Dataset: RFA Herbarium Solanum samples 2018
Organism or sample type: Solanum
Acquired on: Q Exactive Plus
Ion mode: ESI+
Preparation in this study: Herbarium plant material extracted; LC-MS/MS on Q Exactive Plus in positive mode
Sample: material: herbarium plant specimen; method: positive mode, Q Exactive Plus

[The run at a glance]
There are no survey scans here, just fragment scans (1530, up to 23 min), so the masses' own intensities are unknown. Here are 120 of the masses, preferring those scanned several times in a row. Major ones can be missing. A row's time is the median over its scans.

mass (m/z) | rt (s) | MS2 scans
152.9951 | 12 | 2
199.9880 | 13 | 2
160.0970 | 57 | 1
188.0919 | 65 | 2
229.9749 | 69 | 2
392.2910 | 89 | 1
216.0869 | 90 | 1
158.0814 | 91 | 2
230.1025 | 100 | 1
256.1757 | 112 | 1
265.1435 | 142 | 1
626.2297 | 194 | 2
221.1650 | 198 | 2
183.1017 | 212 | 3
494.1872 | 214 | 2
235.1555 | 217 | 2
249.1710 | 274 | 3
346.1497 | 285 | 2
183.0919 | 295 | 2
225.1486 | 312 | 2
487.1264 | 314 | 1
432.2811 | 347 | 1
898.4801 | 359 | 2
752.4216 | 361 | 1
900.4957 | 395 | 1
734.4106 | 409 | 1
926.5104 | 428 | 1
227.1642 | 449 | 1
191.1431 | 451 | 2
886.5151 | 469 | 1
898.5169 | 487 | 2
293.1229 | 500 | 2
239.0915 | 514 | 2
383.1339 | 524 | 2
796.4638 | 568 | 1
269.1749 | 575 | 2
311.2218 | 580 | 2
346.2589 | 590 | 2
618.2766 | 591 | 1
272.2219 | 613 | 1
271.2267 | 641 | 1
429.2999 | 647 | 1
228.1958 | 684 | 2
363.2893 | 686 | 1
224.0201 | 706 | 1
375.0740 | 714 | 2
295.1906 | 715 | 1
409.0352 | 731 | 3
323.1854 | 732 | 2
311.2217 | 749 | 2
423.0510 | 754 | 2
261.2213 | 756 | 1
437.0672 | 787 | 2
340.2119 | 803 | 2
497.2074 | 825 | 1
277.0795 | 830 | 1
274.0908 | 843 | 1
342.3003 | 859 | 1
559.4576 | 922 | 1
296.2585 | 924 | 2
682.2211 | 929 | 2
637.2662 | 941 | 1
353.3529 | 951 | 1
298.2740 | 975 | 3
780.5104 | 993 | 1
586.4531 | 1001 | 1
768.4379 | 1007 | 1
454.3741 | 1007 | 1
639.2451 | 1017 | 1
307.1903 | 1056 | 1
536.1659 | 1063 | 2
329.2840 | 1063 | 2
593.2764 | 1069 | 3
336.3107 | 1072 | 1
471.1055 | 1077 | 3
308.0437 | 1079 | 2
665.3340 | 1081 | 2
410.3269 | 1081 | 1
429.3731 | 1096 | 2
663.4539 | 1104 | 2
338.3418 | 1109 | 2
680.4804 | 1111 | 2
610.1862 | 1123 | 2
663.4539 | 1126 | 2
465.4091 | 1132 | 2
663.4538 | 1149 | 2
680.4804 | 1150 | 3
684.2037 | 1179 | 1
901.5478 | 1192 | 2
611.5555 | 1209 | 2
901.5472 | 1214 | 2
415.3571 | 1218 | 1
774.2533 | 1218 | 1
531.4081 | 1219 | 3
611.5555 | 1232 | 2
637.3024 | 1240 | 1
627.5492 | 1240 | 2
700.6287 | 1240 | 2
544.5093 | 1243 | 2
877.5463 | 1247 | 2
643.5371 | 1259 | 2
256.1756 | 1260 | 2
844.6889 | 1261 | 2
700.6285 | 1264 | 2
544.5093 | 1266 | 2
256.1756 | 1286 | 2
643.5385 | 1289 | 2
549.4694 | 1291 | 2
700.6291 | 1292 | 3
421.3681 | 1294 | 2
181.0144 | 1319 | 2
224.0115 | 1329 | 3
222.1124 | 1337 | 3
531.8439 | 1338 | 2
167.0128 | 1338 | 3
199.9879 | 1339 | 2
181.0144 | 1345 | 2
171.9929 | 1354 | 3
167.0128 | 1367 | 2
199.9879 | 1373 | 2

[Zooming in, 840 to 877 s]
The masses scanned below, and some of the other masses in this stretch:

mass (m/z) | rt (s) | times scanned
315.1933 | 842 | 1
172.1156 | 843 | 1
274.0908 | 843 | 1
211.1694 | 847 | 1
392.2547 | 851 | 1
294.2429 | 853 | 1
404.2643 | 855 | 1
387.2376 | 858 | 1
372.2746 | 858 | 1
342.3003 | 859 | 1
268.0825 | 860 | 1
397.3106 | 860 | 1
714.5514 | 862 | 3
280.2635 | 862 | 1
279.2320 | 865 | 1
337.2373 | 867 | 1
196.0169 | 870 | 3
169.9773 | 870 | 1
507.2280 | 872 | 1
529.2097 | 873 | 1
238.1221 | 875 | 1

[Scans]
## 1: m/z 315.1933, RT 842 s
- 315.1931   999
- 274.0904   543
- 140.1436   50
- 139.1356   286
Composition C18H28NaO3+; not identified further. Another ion of the same compound would help confirm this.

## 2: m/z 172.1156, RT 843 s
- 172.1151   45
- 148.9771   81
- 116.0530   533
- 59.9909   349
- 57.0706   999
Ion C9H18NS+, likely [M+H]+ of C9H17NS; structure open. (p = 0.99).
Fragment ions: m/z 57.0706 C4H9+ | m/z 59.9909 CH2NS+ | m/z 116.0530 C5H10NS+ (C4H8 lost) | m/z 172.1151 precursor
Possible structures for C9H17NS [M+H]+ (probability): 1-isothiocyanato-2,4,4-trimethylpentane, CC(CN=C=S)CC(C)(C)C: 12% | 1-isothiocyanatooctane, CCCCCCCCN=C=S: 11% | CC(C)CCCCCN=C=S (in silico): 9% | 1-isothiocyanato-2-methylheptane, CCCCCC(C)CN=C=S: 3% | none of these: 65%

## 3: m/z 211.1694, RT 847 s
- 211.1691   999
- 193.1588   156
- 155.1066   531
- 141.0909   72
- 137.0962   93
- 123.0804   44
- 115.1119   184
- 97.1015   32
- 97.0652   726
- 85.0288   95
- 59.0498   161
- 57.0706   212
Composition C13H23O2+; not identified further. (p = 0.99).
Fragment ions: m/z 57.0706 C4H9+ | m/z 59.0498 C3H7O+ | m/z 85.0288 C4H5O2+ | m/z 97.0652 C6H9O+ | m/z 97.1015 C7H13+ | m/z 115.1119 C7H15O+ (C6H8O lost) | m/z 123.0804 C8H11O+ (C5H12O lost) | m/z 137.0962 C9H13O+ (C4H10O lost) | m/z 141.0909 C8H13O2+ (C5H10 lost) | m/z 155.1066 C9H15O2+ (C4H8 lost) | m/z 193.1588 C13H21O+ (H2O lost) | m/z 211.1691 precursor

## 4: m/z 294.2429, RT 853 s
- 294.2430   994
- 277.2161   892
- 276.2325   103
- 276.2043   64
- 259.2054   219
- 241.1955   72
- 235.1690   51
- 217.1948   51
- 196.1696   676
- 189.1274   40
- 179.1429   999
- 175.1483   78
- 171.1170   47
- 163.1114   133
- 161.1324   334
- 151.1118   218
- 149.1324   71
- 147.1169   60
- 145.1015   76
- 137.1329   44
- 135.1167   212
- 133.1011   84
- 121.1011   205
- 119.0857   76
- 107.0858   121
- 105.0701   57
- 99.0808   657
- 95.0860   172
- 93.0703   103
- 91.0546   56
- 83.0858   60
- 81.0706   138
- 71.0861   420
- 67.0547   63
Composition C18H32NO2+; not identified further. (p = 0.99).
Fragment ions: m/z 67.0547 C5H7+ | m/z 71.0861 C5H11+ | m/z 81.0706 C6H9+ | m/z 83.0858 C6H11+ | m/z 91.0546 C7H7+ | m/z 93.0703 C7H9+ | m/z 95.0860 C7H11+ | m/z 99.0808 C6H11O+ | m/z 105.0701 C8H9+ | m/z 107.0858 C8H11+ | m/z 119.0857 C9H11+ | m/z 121.1011 C9H13+ | m/z 133.1011 C10H13+ | m/z 135.1167 C10H15+ | m/z 137.1329 C10H17+ | m/z 145.1015 C11H13+ | m/z 147.1169 C11H15+ | m/z 149.1324 C11H17+ | m/z 151.1118 C10H15O+ | m/z 161.1324 C12H17+ | m/z 163.1114 C11H15O+ | m/z 175.1483 C13H19+ | m/z 179.1429 C12H19O+ | m/z 196.1696 C12H22NO+ (C6H10O lost) | m/z 217.1948 C16H25+ (C2H7NO2 lost) | m/z 235.1690 C15H23O2+ (C3H9N lost) | m/z 241.1955 C18H25+ (2 H2O + NH3 lost) | m/z 259.2054 C18H27O+ (H2O + NH3 lost) | m/z 276.2325 C18H30NO+ (H2O lost) | m/z 277.2161 C18H29O2+ (NH3 lost) | m/z 294.2430 precursor

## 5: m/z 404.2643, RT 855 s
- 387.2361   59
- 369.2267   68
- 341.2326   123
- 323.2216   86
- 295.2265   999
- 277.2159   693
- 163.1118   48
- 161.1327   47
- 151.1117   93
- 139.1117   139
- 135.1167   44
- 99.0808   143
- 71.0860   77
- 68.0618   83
Ion C20H38NO7+, likely [M+NH4]+ of C20H34O7; structure open. A better scan would help confirm this. (p = 0.84).
Fragment ions: m/z 71.0860 C5H11+ | m/z 99.0808 C6H11O+ | m/z 135.1167 C10H15+ | m/z 139.1117 C9H15O+ | m/z 151.1117 C10H15O+ | m/z 161.1327 C12H17+ | m/z 163.1118 C11H15O+ | m/z 277.2159 C18H29O2+ | m/z 295.2265 C18H31O3+ | m/z 323.2216 C19H31O4+ | m/z 341.2326 C19H33O5+ (CH5NO2 lost) | m/z 369.2267 C20H33O6+ (H2O + NH3 lost)

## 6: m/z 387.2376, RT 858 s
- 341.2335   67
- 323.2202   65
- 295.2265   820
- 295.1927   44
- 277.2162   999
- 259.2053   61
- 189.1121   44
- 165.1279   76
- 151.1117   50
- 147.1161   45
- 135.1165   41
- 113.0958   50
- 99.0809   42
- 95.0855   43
Appears at about the same time as scan 5, and together they fit one molecule, C20H34O7, as [M+NH4]+ there and [M+H]+ here. So this ion is probably C20H35O7+.
Fragment ions: m/z 95.0855 C7H11+ | m/z 99.0809 C6H11O+ | m/z 113.0958 C7H13O+ | m/z 135.1165 C10H15+ | m/z 147.1161 C11H15+ | m/z 151.1117 C10H15O+ | m/z 165.1279 C11H17O+ | m/z 189.1121 C9H17O4+ | m/z 259.2053 C18H27O+ | m/z 277.2162 C18H29O2+ | m/z 295.2265 C18H31O3+ (C2H4O4 lost)

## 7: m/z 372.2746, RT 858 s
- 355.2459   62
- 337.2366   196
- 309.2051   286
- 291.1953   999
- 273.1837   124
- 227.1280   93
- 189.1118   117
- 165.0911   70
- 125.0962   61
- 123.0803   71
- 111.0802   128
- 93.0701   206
Composition C20H38NO5+; not identified further. (p = 1.00).
Fragment ions: m/z 93.0701 C7H9+ | m/z 111.0802 C7H11O+ | m/z 123.0803 C8H11O+ | m/z 125.0962 C8H13O+ | m/z 165.0911 C10H13O2+ | m/z 189.1118 C9H17O4+ | m/z 227.1280 C12H19O4+ | m/z 291.1953 C18H27O3+ | m/z 337.2366 C20H33O4+ (H2O + NH3 lost)

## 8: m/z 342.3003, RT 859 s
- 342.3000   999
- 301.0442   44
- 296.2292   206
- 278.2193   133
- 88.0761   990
Best ion formula, uncertain: C20H40NO3+. (p = 0.82).
Fragment ions: m/z 88.0761 C4H10NO+ | m/z 342.3000 precursor
Possible structures for C20H39NO3 [M+H]+ (probability): 16-morpholin-4-ylhexadecanoic acid, O=C(O)CCCCCCCCCCCCCCCN1CCOCC1: 13% | none of these: 87%

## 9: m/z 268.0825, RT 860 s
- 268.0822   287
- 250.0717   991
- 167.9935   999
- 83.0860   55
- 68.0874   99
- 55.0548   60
Ion C13H18NOS2+, likely [M+H]+ of C13H17NOS2; structure open. (p = 0.86). Class: Benzothiazoles.
Fragment ions: m/z 55.0548 C4H7+ | m/z 83.0860 C6H11+ | m/z 167.9935 C7H6NS2+ | m/z 250.0717 C13H16NS2+ (H2O lost) | m/z 268.0822 precursor
Possible structures for C13H17NOS2 [M+H]+ (probability): 3-(1,3-benzothiazol-2-ylsulfanylmethyl)pentan-3-ol, CCC(O)(CC)CSc1nc2ccccc2s1: 23% | 1-(1,3-benzothiazol-2-ylsulfanyl)-2,3-dimethylbutan-2-ol, CC(C)C(C)(O)CSc1nc2ccccc2s1: 16% | none of these: 61%

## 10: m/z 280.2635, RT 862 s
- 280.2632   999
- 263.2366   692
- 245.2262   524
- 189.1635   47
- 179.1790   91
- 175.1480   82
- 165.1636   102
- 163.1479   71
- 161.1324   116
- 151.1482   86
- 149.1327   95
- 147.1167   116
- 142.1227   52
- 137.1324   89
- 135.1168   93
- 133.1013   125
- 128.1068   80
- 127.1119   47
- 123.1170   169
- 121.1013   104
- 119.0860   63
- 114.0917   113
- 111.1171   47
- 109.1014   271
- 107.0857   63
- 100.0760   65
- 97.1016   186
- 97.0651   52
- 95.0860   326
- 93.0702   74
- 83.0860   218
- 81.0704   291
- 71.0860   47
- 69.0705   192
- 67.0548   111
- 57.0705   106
Likely the lipid FA 18:2 amide (C18H33NO, [M+H]+). (p = 0.81).
Fragment ions: m/z 57.0705 C4H9+ | m/z 67.0548 C5H7+ | m/z 69.0705 C5H9+ | m/z 71.0860 C5H11+ | m/z 81.0704 C6H9+ | m/z 83.0860 C6H11+ | m/z 93.0702 C7H9+ | m/z 95.0860 C7H11+ | m/z 97.0651 C6H9O+ | m/z 97.1016 C7H13+ | m/z 100.0760 C5H10NO+ | m/z 107.0857 C8H11+ | m/z 109.1014 C8H13+ | m/z 111.1171 C8H15+ | m/z 114.0917 C6H12NO+ | m/z 119.0860 C9H11+ | m/z 121.1013 C9H13+ | m/z 123.1170 C9H15+ | m/z 127.1119 C8H15O+ | m/z 128.1068 C7H14NO+ | m/z 133.1013 C10H13+ | m/z 135.1168 C10H15+ | m/z 137.1324 C10H17+ | m/z 142.1227 C8H16NO+ | m/z 147.1167 C11H15+ | m/z 149.1327 C11H17+ | m/z 151.1482 C11H19+ | m/z 163.1479 C12H19+ | m/z 165.1636 C12H21+ | m/z 179.1790 C13H23+ | m/z 245.2262 C18H29+ (H2O + NH3 lost) | m/z 263.2366 C18H31O+ (NH3 lost) | m/z 280.2632 precursor

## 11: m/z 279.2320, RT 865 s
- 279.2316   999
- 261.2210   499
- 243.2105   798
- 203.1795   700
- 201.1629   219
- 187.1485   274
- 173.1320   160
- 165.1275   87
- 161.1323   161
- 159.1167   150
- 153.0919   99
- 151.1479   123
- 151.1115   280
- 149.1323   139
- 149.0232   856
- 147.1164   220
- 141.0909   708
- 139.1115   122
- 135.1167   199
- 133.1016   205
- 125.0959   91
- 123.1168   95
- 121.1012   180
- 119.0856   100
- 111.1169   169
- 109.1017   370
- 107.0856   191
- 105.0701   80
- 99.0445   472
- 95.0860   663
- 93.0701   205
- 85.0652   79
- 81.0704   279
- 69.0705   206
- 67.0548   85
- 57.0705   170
Composition C18H31O2+; not identified further. (p = 1.00).
Fragment ions: m/z 57.0705 C4H9+ | m/z 67.0548 C5H7+ | m/z 69.0705 C5H9+ | m/z 81.0704 C6H9+ | m/z 85.0652 C5H9O+ | m/z 93.0701 C7H9+ | m/z 95.0860 C7H11+ | m/z 99.0445 C5H7O2+ | m/z 105.0701 C8H9+ | m/z 107.0856 C8H11+ | m/z 109.1017 C8H13+ | m/z 111.1169 C8H15+ | m/z 119.0856 C9H11+ | m/z 121.1012 C9H13+ | m/z 123.1168 C9H15+ | m/z 125.0959 C8H13O+ | m/z 133.1016 C10H13+ | m/z 135.1167 C10H15+ | m/z 139.1115 C9H15O+ | m/z 141.0909 C8H13O2+ | m/z 147.1164 C11H15+ | m/z 149.1323 C11H17+ | m/z 151.1115 C10H15O+ | m/z 151.1479 C11H19+ | m/z 153.0919 C9H13O2+ | m/z 161.1323 C12H17+ | m/z 165.1275 C11H17O+ | m/z 201.1629 C15H21+ | m/z 203.1795 C15H23+ (C3H8O2 lost) | m/z 243.2105 C18H27+ (2 H2O lost) | m/z 261.2210 C18H29O+ (H2O lost) | m/z 279.2316 precursor

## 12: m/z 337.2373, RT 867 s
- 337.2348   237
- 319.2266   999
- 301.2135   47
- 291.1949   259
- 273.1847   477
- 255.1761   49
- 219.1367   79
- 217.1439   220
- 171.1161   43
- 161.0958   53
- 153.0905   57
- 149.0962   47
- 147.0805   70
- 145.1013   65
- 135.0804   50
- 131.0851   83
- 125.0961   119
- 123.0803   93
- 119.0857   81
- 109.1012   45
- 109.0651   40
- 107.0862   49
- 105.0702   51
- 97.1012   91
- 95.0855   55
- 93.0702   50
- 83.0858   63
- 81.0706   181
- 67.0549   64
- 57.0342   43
Composition C20H33O4+; not identified further. (p = 1.00).
Fragment ions: m/z 57.0342 C3H5O+ | m/z 67.0549 C5H7+ | m/z 81.0706 C6H9+ | m/z 83.0858 C6H11+ | m/z 93.0702 C7H9+ | m/z 95.0855 C7H11+ | m/z 97.1012 C7H13+ | m/z 105.0702 C8H9+ | m/z 107.0862 C8H11+ | m/z 109.0651 C7H9O+ | m/z 109.1012 C8H13+ | m/z 119.0857 C9H11+ | m/z 123.0803 C8H11O+ | m/z 125.0961 C8H13O+ | m/z 131.0851 C10H11+ | m/z 135.0804 C9H11O+ | m/z 145.1013 C11H13+ | m/z 147.0805 C10H11O+ | m/z 149.0962 C10H13O+ | m/z 153.0905 C9H13O2+ | m/z 161.0958 C11H13O+ | m/z 171.1161 C13H15+ | m/z 217.1439 C11H21O4+ | m/z 273.1847 C18H25O2+ | m/z 291.1949 C18H27O3+ (C2H6O lost) | m/z 319.2266 C20H31O3+ (H2O lost) | m/z 337.2348 precursor

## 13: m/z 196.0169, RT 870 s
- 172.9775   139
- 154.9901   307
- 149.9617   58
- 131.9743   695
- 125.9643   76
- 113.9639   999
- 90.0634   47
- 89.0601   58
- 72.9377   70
Likely inorganic or metal-containing ion. (p = 0.80)

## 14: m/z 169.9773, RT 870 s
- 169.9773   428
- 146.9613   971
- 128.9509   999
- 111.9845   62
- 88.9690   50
Likely inorganic or metal-containing ion. (p = 0.80)

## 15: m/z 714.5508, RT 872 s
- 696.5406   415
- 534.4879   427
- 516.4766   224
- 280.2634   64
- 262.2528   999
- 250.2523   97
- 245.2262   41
Ion C40H76NO9+, likely [M+H]+ of C40H75NO9; structure open. (p = 0.95). Class: Sphingolipids.
Fragment ions: m/z 245.2262 C18H29+ | m/z 250.2523 C17H32N+ | m/z 262.2528 C18H32N+ | m/z 280.2634 C18H34NO+ | m/z 516.4766 C34H62NO2+ | m/z 534.4879 C34H64NO3+ | m/z 696.5406 C40H74NO8+ (H2O lost)

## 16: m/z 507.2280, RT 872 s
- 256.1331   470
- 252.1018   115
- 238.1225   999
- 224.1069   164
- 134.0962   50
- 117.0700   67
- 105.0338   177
Asperphenamate, C32H30N2O4, [M+H]+, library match (level 2). SMILES O=C(NC(COC(=O)C(Cc1ccccc1)NC(=O)c1ccccc1)Cc1ccccc1)c1ccccc1.
Fragment ions: m/z 105.0338 C7H5O+ benzoyl | m/z 117.0700 C9H9+ | m/z 134.0962 C9H12N+ | m/z 224.1069 C15H14NO+ (*C(Cc1ccccc1)NC(=O)c1ccccc1) | m/z 238.1225 C16H16NO+ (*CC(Cc1ccccc1)NC(=O)c1ccccc1) | m/z 252.1018 C16H14NO2+ | m/z 256.1331 C16H18NO2+

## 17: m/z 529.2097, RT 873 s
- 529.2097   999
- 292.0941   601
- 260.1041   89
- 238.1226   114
Elutes with scan 16, and the two masses fit one molecule, C32H30N2O4, as [M+H]+ there and [M+Na]+ here. Tentatively Asperphenamate, O=C(NC(COC(=O)C(Cc1ccccc1)NC(=O)c1ccccc1)Cc1ccccc1)c1ccccc1 (C32H30N2O4, [M+Na]+). (p = 0.66).
Fragment ions: m/z 238.1226 C16H16NO+ | m/z 260.1041 C16H15NNaO+ | m/z 292.0941 C16H15NNaO3+ | m/z 529.2097 precursor
Possible structures for C32H30N2O4 [M+Na]+ (probability): Asperphenamate, O=C(NC(COC(=O)C(Cc1ccccc1)NC(=O)c1ccccc1)Cc1ccccc1)c1ccccc1: 66% | Aurantiamide benzoate, O=C(NC(Cc1ccccc1)C(=O)NC(COC(=O)c1ccccc1)Cc1ccccc1)c1ccccc1: 4% | none of these: 30%

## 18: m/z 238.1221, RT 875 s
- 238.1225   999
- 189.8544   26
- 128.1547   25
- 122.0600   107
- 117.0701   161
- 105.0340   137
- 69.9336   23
Composition C16H16NO+; not identified further. May be an in-source fragment. (p = 0.93).
Fragment ions: m/z 105.0340 C7H5O+ | m/z 117.0701 C9H9+ | m/z 122.0600 C7H8NO+ | m/z 238.1225 precursor

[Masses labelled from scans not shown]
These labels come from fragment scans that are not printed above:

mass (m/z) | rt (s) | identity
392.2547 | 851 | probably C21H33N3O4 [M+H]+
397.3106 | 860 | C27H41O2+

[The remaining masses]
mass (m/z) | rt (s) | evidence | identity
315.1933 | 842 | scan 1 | probably C18H28NaO3+
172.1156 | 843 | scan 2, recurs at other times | probably C9H17NS [M+H]+ (perhaps background, or a peak's tail)
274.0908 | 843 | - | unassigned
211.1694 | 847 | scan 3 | C13H23O2+
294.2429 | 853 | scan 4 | C18H32NO2+
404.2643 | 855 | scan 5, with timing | probably [M+NH4]+ of the molecule that gives 387.2376 (C20H34O7)
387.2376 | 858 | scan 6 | probably C20H34O7 [M+H]+
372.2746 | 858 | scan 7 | C20H38NO5+
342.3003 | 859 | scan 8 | tentatively C20H40NO3+
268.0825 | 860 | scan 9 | probably C13H17NOS2 [M+H]+
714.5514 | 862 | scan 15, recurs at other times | probably C40H75NO9 [M+H]+ (perhaps background, or a peak's tail)
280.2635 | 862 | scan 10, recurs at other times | likely FA 18:2 amide, C18H33NO [M+H]+ (perhaps background, or a peak's tail)
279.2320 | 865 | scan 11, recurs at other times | C18H31O2+ (perhaps background, or a peak's tail)
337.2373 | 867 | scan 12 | C20H33O4+
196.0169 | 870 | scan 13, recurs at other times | probably an inorganic or metal-containing ion (perhaps background, or a peak's tail)
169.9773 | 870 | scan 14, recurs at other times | probably an inorganic or metal-containing ion (perhaps background, or a peak's tail)
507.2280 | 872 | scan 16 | putatively Asperphenamate, C32H30N2O4 [M+H]+
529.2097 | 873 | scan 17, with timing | probably [M+Na]+ of the molecule that gives 507.2280 (putatively Asperphenamate)
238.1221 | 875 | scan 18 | C16H16NO+

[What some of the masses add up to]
- At 858 s, 2 masses probably come from one molecule, C20H34O7: 387.2376 [M+H]+ and 404.2643 [M+NH4]+.
- At 872 s, 2 masses probably come from one molecule, putatively Asperphenamate (C32H30N2O4): 507.2280 [M+H]+ and 529.2097 [M+Na]+.